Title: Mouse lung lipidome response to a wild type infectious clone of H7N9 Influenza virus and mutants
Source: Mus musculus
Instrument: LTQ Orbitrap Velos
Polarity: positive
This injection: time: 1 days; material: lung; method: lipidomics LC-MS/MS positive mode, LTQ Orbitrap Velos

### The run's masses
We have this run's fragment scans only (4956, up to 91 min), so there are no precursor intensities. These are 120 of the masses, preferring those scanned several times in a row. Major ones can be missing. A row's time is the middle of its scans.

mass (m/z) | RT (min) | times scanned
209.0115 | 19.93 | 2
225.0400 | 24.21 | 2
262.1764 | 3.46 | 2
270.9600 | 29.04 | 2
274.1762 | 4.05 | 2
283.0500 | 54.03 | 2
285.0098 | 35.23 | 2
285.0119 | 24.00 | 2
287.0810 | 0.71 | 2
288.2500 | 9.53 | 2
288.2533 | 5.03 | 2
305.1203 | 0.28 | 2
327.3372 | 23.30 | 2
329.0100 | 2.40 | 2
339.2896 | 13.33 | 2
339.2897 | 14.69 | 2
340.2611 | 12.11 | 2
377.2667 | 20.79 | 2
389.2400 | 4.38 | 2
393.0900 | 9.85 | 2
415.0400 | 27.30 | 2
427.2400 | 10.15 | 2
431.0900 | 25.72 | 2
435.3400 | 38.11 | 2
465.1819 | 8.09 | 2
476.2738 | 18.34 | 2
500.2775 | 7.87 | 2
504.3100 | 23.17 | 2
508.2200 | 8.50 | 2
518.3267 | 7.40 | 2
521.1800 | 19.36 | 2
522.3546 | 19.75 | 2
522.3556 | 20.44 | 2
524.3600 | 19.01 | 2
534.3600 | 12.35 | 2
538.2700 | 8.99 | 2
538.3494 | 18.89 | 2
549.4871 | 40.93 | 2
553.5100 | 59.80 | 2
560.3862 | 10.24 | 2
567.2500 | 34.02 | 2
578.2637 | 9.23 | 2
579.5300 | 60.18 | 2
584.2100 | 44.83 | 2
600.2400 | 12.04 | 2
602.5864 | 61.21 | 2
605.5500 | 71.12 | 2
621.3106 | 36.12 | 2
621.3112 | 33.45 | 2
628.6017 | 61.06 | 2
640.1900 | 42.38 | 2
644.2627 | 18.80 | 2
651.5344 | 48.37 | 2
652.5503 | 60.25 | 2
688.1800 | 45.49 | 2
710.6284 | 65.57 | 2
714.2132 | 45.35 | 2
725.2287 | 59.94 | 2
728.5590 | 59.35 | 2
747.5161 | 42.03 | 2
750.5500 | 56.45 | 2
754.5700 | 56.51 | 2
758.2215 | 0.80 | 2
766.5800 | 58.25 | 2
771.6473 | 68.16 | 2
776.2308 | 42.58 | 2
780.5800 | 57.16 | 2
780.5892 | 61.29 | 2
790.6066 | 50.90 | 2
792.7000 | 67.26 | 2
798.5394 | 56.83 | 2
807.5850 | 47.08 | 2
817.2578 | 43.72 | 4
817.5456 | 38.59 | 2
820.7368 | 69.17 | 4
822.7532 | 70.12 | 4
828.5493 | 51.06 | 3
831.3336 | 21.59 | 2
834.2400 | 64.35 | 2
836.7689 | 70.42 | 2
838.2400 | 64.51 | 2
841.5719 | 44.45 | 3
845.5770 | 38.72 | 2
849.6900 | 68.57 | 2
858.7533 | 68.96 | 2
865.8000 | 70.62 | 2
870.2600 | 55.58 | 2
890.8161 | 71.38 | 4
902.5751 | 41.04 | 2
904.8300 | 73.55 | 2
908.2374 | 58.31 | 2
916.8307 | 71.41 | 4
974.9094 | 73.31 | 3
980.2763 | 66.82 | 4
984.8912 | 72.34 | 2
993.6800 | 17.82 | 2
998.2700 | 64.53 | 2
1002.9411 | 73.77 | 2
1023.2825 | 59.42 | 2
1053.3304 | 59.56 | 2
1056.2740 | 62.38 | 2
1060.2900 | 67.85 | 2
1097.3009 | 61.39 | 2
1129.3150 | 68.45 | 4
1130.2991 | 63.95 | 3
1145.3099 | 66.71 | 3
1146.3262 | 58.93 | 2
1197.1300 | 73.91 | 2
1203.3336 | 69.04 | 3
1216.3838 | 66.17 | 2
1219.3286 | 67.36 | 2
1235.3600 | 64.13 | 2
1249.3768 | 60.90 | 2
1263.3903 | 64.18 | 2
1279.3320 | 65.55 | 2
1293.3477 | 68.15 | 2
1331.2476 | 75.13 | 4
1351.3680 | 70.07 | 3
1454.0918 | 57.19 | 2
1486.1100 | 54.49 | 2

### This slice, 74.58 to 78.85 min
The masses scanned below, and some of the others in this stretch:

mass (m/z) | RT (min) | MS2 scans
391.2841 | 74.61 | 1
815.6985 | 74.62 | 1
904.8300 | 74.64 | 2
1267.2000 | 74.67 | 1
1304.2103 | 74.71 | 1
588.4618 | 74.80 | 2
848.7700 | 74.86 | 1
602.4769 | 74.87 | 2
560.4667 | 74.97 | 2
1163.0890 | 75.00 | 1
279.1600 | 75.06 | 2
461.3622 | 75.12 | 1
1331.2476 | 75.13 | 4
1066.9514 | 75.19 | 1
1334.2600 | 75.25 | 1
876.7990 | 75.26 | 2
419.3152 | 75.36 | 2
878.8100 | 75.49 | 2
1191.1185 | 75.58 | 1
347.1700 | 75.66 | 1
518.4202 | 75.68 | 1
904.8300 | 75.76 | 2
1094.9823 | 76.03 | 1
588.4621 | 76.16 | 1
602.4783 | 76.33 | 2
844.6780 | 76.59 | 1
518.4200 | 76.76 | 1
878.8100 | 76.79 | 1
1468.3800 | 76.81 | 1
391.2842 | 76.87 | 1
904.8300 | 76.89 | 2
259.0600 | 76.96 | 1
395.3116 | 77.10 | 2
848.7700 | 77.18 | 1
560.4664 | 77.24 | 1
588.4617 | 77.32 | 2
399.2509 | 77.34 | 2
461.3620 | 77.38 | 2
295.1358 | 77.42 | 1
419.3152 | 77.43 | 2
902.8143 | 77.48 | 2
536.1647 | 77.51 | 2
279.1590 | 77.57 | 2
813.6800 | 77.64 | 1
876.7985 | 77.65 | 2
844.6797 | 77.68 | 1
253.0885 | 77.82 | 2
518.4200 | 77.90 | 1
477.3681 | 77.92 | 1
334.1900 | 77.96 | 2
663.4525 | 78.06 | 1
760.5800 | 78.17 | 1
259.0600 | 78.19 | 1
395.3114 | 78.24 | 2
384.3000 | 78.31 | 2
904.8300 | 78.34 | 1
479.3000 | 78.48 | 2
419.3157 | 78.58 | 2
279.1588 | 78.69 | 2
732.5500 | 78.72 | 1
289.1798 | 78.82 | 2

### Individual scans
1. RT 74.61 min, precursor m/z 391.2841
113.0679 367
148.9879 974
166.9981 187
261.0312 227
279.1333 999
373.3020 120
Ion formula probably C24H39O4+. This scan alone may not settle the call. Much of the strong signal is not assigned to this ion.

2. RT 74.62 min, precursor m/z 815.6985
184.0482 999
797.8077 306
Ion formula probably C47H96N2O6P+.

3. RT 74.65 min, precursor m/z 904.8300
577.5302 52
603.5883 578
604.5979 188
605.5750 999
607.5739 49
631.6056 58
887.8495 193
Ion formula probably C57H110NO6+. Estimated probability 0.90. Likely class: Glycerolipids. This scan alone may not settle the call.
Fragment ions: m/z 631.6056 C42H79O3+

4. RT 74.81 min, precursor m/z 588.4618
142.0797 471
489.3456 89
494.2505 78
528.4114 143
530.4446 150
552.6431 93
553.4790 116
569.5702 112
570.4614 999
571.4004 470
Ion formula probably C36H62NO5+. Much of the strong signal is not assigned to this ion.

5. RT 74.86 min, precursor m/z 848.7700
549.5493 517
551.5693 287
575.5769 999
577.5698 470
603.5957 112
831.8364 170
Ion formula probably C53H102NO6+. Estimated probability 0.64.
Fragment ions: m/z 575.5769 C39H75O2+

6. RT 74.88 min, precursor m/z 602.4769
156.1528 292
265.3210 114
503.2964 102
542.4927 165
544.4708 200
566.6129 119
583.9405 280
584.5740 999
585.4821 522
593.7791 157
Ion formula probably C37H64NO5+. This scan alone may not settle the call.

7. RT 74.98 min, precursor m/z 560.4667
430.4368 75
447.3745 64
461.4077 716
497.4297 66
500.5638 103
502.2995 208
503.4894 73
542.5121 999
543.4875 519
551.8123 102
Composition C35H62NO4+; not identified further. This scan alone may not settle the call. Much of the strong signal is not assigned to this ion.

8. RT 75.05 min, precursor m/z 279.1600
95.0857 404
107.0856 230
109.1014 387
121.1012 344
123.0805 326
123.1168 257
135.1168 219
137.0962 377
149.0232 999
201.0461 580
Ion C16H23O4+, likely [M+H]+ of C16H22O4; structure open. Estimated probability 0.94.
Fragment ions: m/z 95.0857 C7H11+; m/z 107.0856 C8H11+; m/z 109.1014 C8H13+; m/z 121.1012 C9H13+; m/z 123.0805 C8H11O+; m/z 123.1168 C9H15+; m/z 135.1168 C10H15+; m/z 137.0962 C9H13O+; m/z 149.0232 C8H5O3+

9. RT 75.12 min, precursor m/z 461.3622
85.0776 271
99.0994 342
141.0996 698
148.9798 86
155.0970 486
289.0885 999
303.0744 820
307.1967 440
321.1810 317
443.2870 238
Composition C29H49O4+; not identified further. This scan alone may not settle the call. Much of the strong signal is not assigned to this ion.

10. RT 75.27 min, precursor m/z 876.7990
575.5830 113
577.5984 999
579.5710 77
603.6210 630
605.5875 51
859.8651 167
Composition C55H106NO6+; not identified further. This scan alone may not settle the call.

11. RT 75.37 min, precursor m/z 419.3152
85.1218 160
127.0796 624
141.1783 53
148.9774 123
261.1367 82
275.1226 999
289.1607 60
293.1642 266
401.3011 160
Ion formula probably C26H43O4+. Much of the strong signal is not assigned to this ion.

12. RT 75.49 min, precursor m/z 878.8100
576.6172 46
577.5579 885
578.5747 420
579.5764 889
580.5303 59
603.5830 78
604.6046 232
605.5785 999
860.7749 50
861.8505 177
Ion formula probably C55H106NO6+. What was isolated is the M+2 isotope of that ion.

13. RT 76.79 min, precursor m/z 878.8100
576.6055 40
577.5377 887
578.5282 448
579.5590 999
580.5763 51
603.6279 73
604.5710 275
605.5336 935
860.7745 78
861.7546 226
Ion formula probably C55H106NO6+. What was isolated is the M+2 isotope of that ion.

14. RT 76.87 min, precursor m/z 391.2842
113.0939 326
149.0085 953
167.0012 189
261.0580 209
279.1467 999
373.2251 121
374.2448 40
Ion formula probably C24H39O4+. This scan alone may not settle the call. Much of the strong signal is not assigned to this ion.

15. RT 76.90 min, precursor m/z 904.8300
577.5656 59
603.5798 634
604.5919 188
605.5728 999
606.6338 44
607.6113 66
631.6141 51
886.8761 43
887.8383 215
Composition C57H110NO6+; not identified further. This scan alone may not settle the call.

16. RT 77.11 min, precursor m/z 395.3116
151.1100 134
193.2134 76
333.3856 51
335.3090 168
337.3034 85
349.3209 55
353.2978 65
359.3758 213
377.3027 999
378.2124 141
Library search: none. Ranked ion formulas (unconfirmed): C19H43N2O6+ 0.20. Losses from the precursor: H2O to 377.3027.

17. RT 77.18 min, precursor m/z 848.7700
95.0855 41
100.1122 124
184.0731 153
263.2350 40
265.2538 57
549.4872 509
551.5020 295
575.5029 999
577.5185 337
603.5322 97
Composition C53H102NO6+; not identified further. Estimated probability 1.00. Likely class: Glycerolipids.
Fragment ions: m/z 95.0855 C7H11+; m/z 265.2538 C18H33O+; m/z 549.4872 C35H65O4+; m/z 551.5020 C35H67O4+; m/z 575.5029 C37H67O4+; m/z 577.5185 C37H69O4+; m/z 603.5322 C39H71O4+

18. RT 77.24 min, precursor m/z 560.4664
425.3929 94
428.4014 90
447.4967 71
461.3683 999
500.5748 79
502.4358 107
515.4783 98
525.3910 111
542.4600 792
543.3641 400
Ion formula probably C35H62NO4+. This scan alone may not settle the call.

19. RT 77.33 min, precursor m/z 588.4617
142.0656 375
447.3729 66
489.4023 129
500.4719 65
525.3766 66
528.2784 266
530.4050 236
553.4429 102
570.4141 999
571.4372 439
Ion formula probably C36H62NO5+.

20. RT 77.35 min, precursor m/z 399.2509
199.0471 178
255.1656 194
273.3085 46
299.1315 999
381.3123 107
Composition C18H40O7P+; not identified further. This scan alone may not settle the call. Much of the strong signal is not assigned to this ion.

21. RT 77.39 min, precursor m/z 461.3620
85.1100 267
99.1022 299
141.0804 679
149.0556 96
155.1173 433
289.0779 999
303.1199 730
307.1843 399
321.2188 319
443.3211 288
Composition C29H49O4+; not identified further. This scan alone may not settle the call. Much of the strong signal is not assigned to this ion.

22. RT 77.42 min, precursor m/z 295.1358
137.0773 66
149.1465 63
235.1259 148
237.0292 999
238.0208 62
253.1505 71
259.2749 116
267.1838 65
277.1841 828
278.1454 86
Reads as siloxane background ion. This scan alone may not settle the call. Estimated probability 0.93.

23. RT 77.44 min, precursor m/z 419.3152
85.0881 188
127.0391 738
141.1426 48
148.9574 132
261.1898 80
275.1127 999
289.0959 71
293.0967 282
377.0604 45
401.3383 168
Composition C26H43O4+; not identified further. This scan alone may not settle the call. Much of the strong signal is not assigned to this ion.

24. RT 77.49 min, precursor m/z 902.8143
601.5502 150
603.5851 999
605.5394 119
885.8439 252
Composition C57H108NO6+; not identified further. This scan alone may not settle the call.

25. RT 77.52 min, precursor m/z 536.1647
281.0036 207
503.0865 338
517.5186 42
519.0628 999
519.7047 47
Reads as siloxane background ion. This scan alone may not settle the call. Estimated probability 0.93.

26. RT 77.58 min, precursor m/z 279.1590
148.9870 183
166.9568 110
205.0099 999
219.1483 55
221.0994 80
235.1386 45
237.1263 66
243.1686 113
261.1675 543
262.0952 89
Composition C16H23O4+; not identified further. This scan alone may not settle the call. Much of the strong signal is not assigned to this ion.

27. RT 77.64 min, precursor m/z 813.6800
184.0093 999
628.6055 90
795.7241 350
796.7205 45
Ion formula probably C47H94N2O6P+. This scan alone may not settle the call. Much of the strong signal is not assigned to this ion.

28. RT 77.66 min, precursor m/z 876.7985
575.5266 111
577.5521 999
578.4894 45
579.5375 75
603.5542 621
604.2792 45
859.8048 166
Ion formula probably C55H106NO6+.

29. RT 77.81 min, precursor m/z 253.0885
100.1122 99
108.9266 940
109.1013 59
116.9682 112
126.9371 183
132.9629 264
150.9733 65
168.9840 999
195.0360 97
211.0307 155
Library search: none. No formula scored well. By mass alone: 109.1013 C8H13+.

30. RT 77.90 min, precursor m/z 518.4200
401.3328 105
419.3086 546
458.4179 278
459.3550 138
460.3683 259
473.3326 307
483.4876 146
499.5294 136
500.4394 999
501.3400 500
Ion formula probably C32H56NO4+. This scan alone may not settle the call. Much of the strong signal is not assigned to this ion.

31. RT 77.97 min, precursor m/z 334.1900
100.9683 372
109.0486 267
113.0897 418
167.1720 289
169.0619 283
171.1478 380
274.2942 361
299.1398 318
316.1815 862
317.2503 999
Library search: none. No formula scored well.

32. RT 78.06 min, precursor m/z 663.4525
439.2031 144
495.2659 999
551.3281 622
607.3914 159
[M+H]+ of C42H63O4P, probably Tris(2,4-di-tert-butylphenyl)phosphate, CC(C)(C)c1ccc(OP(=O)(Oc2ccc(C(C)(C)C)cc2C(C)(C)C)Oc2ccc(C(C)(C)C)cc2C(C)(C)C)c(C(C)(C)C)c1. Estimated probability 0.80.
Chance of each structure for C42H63O4P [M+H]+: Tris(2,4-di-tert-butylphenyl)phosphate, CC(C)(C)c1ccc(OP(=O)(Oc2ccc(C(C)(C)C)cc2C(C)(C)C)Oc2ccc(C(C)(C)C)cc2C(C)(C)C)c(C(C)(C)C)c1, p=0.80; tris(3,5-ditert-butylphenyl) phosphate, CC(C)(C)c1cc(OP(=O)(Oc2cc(C(C)(C)C)cc(C(C)(C)C)c2)Oc2cc(C(C)(C)C)cc(C(C)(C)C)c2)cc(C(C)(C)C)c1, p=0.04; something else, p=0.16
Fragment ions: m/z 439.2031 C26H32O4P+; m/z 495.2659 C30H40O4P+; m/z 551.3281 C34H48O4P+; m/z 607.3914 C38H56O4P+ loss of C4H8

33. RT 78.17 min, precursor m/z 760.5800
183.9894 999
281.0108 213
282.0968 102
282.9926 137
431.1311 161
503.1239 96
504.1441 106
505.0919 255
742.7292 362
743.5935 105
Ion formula probably C42H83NO8P+. This scan alone may not settle the call.

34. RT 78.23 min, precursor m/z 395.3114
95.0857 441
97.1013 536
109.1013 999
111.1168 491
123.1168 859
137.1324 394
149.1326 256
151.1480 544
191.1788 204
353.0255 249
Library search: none. Ranked ion formulas (unconfirmed): C19H43N2O6+ 0.08. By mass alone: 151.1480 C11H19+, 149.1326 C11H17+, 137.1324 C10H17+, 123.1168 C9H15+, 111.1168 C8H15+, 109.1013 C8H13+, 97.1013 C7H13+, 95.0857 C7H11+.

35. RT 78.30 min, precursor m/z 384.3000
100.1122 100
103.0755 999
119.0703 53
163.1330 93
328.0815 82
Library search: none. No formula scored well. By mass alone: 163.1330 C8H19O3+, 119.0703 C5H11O3+, 103.0755 C5H11O2+, 100.1122 C6H14N+.

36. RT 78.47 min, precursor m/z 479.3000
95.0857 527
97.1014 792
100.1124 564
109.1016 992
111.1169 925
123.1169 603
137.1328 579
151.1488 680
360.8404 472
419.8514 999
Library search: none. No formula scored well. By mass alone: 151.1488 C11H19+, 137.1328 C10H17+, 123.1169 C9H15+, 111.1169 C8H15+, 109.1016 C8H13+, 100.1124 C6H14N+, 97.1014 C7H13+, 95.0857 C7H11+.

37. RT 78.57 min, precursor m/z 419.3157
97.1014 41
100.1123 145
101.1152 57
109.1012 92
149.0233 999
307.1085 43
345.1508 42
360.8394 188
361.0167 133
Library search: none. No formula scored well. By mass alone: 109.1012 C8H13+, 100.1123 C6H14N+.

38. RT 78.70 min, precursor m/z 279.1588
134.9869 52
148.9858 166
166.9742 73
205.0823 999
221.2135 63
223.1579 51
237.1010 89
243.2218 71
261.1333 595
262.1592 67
Ion formula probably C16H23O4+. Much of the strong signal is not assigned to this ion.

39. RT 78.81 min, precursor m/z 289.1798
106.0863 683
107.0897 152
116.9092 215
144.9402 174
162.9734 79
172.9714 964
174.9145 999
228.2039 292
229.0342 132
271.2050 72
Ion formula probably C18H25O3+. The call may need more than this one scan. Much of the strong signal is not assigned to this ion.

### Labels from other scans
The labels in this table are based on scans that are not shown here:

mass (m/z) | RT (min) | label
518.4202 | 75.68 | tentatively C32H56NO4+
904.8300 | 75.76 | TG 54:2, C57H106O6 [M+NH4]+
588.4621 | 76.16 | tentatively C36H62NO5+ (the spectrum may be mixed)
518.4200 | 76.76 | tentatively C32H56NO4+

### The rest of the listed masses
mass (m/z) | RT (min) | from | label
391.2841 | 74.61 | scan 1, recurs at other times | tentatively C24H39O4+ (the spectrum may be mixed) (perhaps background, or a peak's tail)
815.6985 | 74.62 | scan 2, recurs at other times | tentatively C47H96N2O6P+ (perhaps background, or a peak's tail)
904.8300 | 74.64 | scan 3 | tentatively C57H110NO6+
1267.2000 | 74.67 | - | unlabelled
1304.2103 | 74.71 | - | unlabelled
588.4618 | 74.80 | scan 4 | tentatively C36H62NO5+ (the spectrum may be mixed)
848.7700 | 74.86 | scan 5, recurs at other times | tentatively C53H102NO6+ (perhaps background, or a peak's tail)
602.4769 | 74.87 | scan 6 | tentatively C37H64NO5+
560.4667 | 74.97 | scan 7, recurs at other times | probably C35H62NO4+ (the spectrum may be mixed) (perhaps background, or a peak's tail)
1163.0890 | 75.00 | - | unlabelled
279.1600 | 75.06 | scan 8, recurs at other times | probably C16H22O4 [M+H]+ (perhaps background, or a peak's tail)
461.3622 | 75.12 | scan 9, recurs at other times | probably C29H49O4+ (the spectrum may be mixed) (perhaps background, or a peak's tail)
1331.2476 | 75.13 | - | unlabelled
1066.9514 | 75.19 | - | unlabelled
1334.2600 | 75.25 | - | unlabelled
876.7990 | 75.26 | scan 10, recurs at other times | probably C55H106NO6+ (perhaps background, or a peak's tail)
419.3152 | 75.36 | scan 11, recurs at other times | tentatively C26H43O4+ (the spectrum may be mixed) (perhaps background, or a peak's tail)
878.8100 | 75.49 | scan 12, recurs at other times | perhaps an isotope peak of C55H106NO6+ (perhaps background, or a peak's tail)
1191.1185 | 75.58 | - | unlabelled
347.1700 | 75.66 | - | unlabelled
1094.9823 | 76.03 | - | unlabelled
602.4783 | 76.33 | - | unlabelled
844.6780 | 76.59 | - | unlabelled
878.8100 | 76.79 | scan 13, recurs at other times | perhaps an isotope peak of C55H106NO6+ (perhaps background, or a peak's tail)
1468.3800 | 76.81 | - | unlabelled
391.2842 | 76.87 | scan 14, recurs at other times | tentatively C24H39O4+ (the spectrum may be mixed) (perhaps background, or a peak's tail)
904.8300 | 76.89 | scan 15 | probably C57H110NO6+
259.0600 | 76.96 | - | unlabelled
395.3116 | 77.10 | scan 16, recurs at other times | unlabelled (perhaps background, or a peak's tail)
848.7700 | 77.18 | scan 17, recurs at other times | C53H102NO6+ (perhaps background, or a peak's tail)
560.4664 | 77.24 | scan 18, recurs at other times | tentatively C35H62NO4+ (perhaps background, or a peak's tail)
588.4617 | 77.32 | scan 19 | tentatively C36H62NO5+
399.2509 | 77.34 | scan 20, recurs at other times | probably C18H40O7P+ (the spectrum may be mixed) (perhaps background, or a peak's tail)
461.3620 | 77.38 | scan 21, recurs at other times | probably C29H49O4+ (the spectrum may be mixed) (perhaps background, or a peak's tail)
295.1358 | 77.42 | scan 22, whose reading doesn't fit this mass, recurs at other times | unlabelled (perhaps background, or a peak's tail)
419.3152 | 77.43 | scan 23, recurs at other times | probably C26H43O4+ (the spectrum may be mixed) (perhaps background, or a peak's tail)
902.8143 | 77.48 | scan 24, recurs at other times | probably C57H108NO6+ (perhaps background, or a peak's tail)
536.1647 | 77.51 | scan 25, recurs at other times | probably a siloxane background ion (perhaps background, or a peak's tail)
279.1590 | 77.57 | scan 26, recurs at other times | probably C16H23O4+ (the spectrum may be mixed) (perhaps background, or a peak's tail)
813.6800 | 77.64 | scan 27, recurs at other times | tentatively C47H94N2O6P+ (the spectrum may be mixed) (perhaps background, or a peak's tail)
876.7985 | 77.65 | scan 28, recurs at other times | tentatively C55H106NO6+ (perhaps background, or a peak's tail)
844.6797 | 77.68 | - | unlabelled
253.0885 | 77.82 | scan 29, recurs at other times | unlabelled (perhaps background, or a peak's tail)
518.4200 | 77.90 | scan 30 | tentatively C32H56NO4+ (the spectrum may be mixed)
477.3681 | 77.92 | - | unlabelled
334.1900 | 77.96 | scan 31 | unlabelled
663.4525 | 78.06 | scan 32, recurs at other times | likely Tris(2,4-di-tert-butylphenyl)phosphate, C42H63O4P [M+H]+, usually a lab contaminant (perhaps background, or a peak's tail)
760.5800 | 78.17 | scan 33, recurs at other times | tentatively C42H83NO8P+ (perhaps background, or a peak's tail)
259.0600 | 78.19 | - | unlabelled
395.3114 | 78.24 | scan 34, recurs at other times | unlabelled (perhaps background, or a peak's tail)
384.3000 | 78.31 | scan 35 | unlabelled
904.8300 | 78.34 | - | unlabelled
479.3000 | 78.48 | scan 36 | unlabelled
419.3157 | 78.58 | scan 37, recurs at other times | unlabelled (perhaps background, or a peak's tail)
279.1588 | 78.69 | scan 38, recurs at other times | tentatively C16H23O4+ (the spectrum may be mixed) (perhaps background, or a peak's tail)
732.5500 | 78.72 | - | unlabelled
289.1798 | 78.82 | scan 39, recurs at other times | tentatively C18H25O3+ (the spectrum may be mixed) (perhaps background, or a peak's tail)